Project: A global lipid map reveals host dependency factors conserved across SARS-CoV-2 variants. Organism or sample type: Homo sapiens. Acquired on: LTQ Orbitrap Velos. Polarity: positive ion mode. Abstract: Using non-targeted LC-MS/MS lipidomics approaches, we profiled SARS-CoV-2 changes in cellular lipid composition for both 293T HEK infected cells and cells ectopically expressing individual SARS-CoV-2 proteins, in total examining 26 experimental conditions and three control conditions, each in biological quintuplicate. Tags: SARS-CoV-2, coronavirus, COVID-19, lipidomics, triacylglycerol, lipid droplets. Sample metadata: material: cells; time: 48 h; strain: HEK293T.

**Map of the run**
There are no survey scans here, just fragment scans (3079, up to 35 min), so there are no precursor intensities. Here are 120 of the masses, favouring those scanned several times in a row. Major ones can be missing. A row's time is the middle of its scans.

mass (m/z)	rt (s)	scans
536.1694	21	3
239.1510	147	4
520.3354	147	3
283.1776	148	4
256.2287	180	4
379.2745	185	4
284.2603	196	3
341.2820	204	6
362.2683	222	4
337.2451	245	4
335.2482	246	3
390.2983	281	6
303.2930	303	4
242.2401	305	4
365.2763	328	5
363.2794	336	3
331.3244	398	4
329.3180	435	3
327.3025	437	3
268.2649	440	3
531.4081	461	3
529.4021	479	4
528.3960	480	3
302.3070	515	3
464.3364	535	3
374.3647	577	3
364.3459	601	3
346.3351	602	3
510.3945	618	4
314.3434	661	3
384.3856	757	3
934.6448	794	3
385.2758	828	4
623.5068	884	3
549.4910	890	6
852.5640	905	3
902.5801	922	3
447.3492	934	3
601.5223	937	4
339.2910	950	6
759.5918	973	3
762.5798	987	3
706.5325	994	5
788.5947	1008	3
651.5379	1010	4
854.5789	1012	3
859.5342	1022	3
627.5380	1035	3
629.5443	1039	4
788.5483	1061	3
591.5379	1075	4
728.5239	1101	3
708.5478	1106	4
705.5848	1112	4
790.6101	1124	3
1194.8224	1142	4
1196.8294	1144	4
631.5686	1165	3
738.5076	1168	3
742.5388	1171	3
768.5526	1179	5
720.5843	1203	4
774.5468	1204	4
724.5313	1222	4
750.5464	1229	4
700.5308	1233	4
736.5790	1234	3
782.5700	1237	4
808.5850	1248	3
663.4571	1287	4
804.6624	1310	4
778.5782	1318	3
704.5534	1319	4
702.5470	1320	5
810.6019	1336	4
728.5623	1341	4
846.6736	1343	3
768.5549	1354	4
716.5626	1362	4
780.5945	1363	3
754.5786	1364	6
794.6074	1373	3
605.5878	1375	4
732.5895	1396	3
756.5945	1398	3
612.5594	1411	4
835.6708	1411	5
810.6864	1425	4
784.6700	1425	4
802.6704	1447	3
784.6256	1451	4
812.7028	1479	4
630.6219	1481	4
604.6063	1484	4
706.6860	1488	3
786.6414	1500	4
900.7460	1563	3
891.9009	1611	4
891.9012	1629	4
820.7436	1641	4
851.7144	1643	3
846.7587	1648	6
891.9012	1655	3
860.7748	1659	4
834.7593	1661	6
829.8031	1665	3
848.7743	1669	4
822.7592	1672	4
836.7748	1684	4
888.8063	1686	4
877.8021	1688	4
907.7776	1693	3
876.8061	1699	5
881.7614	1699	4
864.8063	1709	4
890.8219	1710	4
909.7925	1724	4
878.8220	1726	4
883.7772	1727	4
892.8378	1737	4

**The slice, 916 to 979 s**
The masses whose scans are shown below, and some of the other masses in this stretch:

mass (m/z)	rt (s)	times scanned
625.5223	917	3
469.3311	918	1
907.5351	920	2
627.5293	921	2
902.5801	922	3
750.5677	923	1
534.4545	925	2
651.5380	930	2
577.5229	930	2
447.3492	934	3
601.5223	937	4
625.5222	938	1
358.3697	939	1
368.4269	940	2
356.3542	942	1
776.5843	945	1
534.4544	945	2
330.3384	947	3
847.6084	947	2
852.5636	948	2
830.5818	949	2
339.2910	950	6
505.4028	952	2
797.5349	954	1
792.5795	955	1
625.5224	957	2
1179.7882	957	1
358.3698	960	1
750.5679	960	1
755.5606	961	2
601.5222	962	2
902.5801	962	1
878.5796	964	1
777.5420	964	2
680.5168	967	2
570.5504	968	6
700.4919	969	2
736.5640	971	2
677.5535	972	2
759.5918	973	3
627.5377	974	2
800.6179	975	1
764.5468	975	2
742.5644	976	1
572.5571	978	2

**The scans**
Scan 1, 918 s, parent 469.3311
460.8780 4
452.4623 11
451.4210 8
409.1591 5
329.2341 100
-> Tentative composition C28H46NaO4+. This scan alone may not settle the call. Much of the strong signal is not assigned to this ion.

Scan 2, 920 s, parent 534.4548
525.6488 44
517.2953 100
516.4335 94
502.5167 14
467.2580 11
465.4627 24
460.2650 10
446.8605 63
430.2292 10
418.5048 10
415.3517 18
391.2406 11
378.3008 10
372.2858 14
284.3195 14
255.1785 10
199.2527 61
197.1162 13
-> Composition C33H60NO4+; not identified further. This scan alone may not settle the call. Much of the strong signal is not assigned to this ion.

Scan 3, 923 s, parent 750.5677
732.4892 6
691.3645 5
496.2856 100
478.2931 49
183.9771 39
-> Tentative composition C40H81NO9P+. This scan alone may not settle the call. Much of the strong signal is not assigned to this ion.

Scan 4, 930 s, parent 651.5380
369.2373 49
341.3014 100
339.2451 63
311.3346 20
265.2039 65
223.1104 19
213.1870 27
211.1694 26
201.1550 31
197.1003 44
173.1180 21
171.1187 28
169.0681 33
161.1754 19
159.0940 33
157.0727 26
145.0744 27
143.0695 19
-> Composition C43H71O4+; not identified further. This scan alone may not settle the call. Much of the strong signal is not assigned to this ion.

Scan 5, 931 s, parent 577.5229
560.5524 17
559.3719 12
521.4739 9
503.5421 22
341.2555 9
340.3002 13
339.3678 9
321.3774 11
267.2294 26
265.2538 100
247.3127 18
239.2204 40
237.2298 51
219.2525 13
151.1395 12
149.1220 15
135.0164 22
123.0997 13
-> Tentative composition C37H69O4+. This scan alone may not settle the call. Much of the strong signal is not assigned to this ion.

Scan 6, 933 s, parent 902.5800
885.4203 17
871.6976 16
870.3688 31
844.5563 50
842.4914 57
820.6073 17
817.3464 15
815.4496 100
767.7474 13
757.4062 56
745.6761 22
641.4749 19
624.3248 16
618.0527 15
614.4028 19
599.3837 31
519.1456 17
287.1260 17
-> Tentative composition C47H85NO13P+. This scan alone may not settle the call. Much of the strong signal is not assigned to this ion.

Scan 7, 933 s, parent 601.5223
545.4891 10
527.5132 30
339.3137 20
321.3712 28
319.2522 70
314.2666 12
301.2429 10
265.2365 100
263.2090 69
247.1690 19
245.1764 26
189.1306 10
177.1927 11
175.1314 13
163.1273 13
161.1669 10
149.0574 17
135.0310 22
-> Tentative composition C39H69O4+. This scan alone may not settle the call. Much of the strong signal is not assigned to this ion.

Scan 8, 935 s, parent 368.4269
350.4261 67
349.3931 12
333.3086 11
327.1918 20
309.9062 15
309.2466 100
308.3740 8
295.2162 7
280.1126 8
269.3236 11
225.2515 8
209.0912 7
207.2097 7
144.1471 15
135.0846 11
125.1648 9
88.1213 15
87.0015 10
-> Tentative composition C25H54N+. Much of the strong signal is not assigned to this ion.

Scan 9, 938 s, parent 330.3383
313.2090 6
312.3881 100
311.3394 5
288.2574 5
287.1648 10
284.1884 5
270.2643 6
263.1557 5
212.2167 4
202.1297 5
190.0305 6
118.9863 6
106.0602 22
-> Tentative composition C20H44NO2+. Much of the strong signal is not assigned to this ion.

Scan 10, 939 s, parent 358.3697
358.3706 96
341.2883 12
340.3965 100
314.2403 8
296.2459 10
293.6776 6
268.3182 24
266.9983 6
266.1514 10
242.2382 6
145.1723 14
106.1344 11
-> Tentative composition C22H48NO2+. This scan alone may not settle the call.

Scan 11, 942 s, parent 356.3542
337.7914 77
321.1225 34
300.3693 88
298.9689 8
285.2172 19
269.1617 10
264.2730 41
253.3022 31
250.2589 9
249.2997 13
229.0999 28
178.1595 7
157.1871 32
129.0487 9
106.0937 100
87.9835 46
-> Composition C22H46NO2+; not identified further. Much of the strong signal is not assigned to this ion.

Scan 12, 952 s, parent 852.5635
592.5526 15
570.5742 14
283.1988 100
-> Tentative composition C43H83NO13P+. This scan alone may not settle the call. Much of the strong signal is not assigned to this ion.

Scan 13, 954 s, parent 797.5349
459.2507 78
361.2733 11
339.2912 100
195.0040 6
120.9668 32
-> Tentative composition C42H79NaO10P+.
Fragment ions:
459.2507: C21H41NaO7P+
361.2733: C21H38NaO3+
339.2912: C21H39O3+
195.0040: C3H9NaO6P+

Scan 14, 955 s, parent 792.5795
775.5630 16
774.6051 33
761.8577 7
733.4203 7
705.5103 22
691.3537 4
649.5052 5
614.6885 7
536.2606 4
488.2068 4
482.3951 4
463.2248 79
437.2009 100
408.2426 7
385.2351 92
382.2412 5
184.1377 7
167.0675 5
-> Tentative composition C42H83NO10P+. This scan alone may not settle the call. Much of the strong signal is not assigned to this ion.

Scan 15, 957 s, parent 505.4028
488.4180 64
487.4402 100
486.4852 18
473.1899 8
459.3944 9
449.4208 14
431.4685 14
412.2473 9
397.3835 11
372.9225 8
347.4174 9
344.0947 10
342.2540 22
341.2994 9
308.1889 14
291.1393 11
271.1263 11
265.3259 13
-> Tentative composition C30H53N2O4+. This scan alone may not settle the call. Much of the strong signal is not assigned to this ion.

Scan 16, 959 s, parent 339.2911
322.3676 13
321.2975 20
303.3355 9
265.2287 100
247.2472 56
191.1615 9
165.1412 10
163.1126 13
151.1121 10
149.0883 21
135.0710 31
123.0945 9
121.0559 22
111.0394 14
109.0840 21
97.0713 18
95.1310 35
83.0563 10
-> Tentative composition C21H39O3+. Possibly formed in the source. Much of the strong signal is not assigned to this ion.

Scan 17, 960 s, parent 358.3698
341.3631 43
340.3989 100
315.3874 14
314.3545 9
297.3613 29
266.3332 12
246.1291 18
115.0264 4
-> Tentative composition C22H48NO2+.

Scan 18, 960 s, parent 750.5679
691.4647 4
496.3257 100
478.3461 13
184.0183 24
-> Tentative composition C40H81NO9P+. This scan alone may not settle the call. Much of the strong signal is not assigned to this ion.

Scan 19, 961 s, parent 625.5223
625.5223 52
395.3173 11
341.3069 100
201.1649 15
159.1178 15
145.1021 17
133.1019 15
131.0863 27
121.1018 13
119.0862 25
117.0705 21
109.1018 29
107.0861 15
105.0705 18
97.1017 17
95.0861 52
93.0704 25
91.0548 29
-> Tentative composition C41H69O4+.
Fragment ions:
625.5223: C41H69O4+ precursor
395.3173: C24H43O4+
341.3069: C21H41O3+
201.1649: C15H21+
159.1178: C12H15+
145.1021: C11H13+
133.1019: C10H13+
131.0863: C10H11+
121.1018: C9H13+
119.0862: C9H11+
117.0705: C9H9+
109.1018: C8H13+
107.0861: C8H11+
105.0705: C8H9+
97.1017: C7H13+
95.0861: C7H11+
93.0704: C7H9+
91.0548: C7H7+

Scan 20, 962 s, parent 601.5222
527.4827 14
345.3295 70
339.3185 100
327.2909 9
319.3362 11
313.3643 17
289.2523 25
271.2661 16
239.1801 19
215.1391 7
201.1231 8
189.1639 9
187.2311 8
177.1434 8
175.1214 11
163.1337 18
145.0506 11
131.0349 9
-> Tentative composition C39H69O4+. Much of the strong signal is not assigned to this ion.

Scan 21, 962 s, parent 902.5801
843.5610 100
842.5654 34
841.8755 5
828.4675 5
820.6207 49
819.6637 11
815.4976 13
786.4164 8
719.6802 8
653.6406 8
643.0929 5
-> Tentative composition C47H85NO13P+.

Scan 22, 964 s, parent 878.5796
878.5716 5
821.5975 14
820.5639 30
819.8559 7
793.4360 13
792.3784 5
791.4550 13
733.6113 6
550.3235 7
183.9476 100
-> Tentative composition C45H85NO13P+. This scan alone may not settle the call.

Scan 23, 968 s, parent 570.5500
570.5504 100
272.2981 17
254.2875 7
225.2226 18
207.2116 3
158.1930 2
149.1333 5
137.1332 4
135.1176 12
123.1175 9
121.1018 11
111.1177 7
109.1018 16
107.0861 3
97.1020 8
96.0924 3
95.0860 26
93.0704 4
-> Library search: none. No confident formula. Fragments with one fitting formula: 149.1333 C11H17+, 137.1332 C10H17+, 135.1176 C10H15+, 123.1175 C9H15+, 121.1018 C9H13+, 111.1177 C8H15+, 109.1018 C8H13+, 107.0861 C8H11+, 97.1020 C7H13+, 95.0860 C7H11+, 93.0704 C7H9+.

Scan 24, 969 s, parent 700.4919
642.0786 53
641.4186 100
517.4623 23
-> Tentative composition C36H72NNaO8P+. Estimated probability 0.83. Likely class: Glycerophospholipids. This scan alone may not settle the call.
Fragment ions:
641.4186: C33H63NaO8P+ loss of C3H9N
517.4623: C32H62NaO3+

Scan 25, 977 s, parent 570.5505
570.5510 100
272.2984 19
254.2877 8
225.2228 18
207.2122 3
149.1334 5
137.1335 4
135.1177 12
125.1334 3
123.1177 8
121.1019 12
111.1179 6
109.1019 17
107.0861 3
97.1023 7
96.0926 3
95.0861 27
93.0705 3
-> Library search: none. No confident formula. Fragments with one fitting formula: 149.1334 C11H17+, 137.1335 C10H17+, 135.1177 C10H15+, 125.1334 C9H17+, 123.1177 C9H15+, 121.1019 C9H13+, 111.1179 C8H15+, 109.1019 C8H13+, 107.0861 C8H11+, 97.1023 C7H13+, 95.0861 C7H11+, 93.0705 C7H9+.

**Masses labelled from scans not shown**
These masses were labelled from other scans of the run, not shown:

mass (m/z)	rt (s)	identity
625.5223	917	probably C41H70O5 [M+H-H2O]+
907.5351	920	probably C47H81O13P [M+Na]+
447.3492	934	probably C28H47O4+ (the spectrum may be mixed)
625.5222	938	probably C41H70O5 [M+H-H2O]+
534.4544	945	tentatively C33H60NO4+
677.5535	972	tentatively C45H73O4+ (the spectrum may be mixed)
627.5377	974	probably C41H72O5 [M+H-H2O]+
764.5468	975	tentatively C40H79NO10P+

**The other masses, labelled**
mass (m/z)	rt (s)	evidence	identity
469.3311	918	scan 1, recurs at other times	tentatively C28H46NaO4+ (the spectrum may be mixed) (perhaps background, or a peak's tail)
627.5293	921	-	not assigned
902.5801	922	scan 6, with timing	probably [M+NH4]+ of the molecule that gives 907.5351 (C47H81O13P)
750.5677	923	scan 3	tentatively C40H81NO9P+ (the spectrum may be mixed)
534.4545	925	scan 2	probably C33H60NO4+ (the spectrum may be mixed)
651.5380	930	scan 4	probably C43H71O4+ (the spectrum may be mixed)
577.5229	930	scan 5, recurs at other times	tentatively C37H69O4+ (the spectrum may be mixed) (perhaps background, or a peak's tail)
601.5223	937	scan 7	tentatively C39H69O4+ (the spectrum may be mixed)
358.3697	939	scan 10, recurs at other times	tentatively C22H48NO2+ (perhaps background, or a peak's tail)
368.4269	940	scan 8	tentatively C25H54N+ (the spectrum may be mixed)
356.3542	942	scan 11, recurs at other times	probably C22H46NO2+ (the spectrum may be mixed) (perhaps background, or a peak's tail)
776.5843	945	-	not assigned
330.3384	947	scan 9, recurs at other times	tentatively C20H44NO2+ (the spectrum may be mixed) (perhaps background, or a peak's tail)
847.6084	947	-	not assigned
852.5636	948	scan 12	tentatively C43H83NO13P+ (the spectrum may be mixed)
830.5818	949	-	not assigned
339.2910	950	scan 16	tentatively C21H39O3+ (the spectrum may be mixed)
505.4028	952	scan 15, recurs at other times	tentatively C30H53N2O4+ (the spectrum may be mixed) (perhaps background, or a peak's tail)
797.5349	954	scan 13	tentatively C42H79NaO10P+
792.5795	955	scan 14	tentatively C42H83NO10P+ (the spectrum may be mixed)
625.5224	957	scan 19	tentatively C41H69O4+
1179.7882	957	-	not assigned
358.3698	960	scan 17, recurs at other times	tentatively C22H48NO2+ (perhaps background, or a peak's tail)
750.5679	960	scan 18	tentatively C40H81NO9P+ (the spectrum may be mixed)
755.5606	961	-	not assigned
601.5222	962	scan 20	tentatively C39H69O4+ (the spectrum may be mixed)
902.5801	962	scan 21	tentatively C47H85NO13P+
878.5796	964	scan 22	tentatively C45H85NO13P+
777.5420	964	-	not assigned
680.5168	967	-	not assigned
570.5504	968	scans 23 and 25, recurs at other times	not assigned (perhaps background, or a peak's tail)
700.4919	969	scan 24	tentatively C36H72NNaO8P+
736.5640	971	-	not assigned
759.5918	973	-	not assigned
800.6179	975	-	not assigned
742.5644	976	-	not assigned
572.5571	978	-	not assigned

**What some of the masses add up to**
- At 920 s, 2 masses probably come from one molecule, C47H81O13P: 907.5351 [M+Na]+ and 902.5801 [M+NH4]+.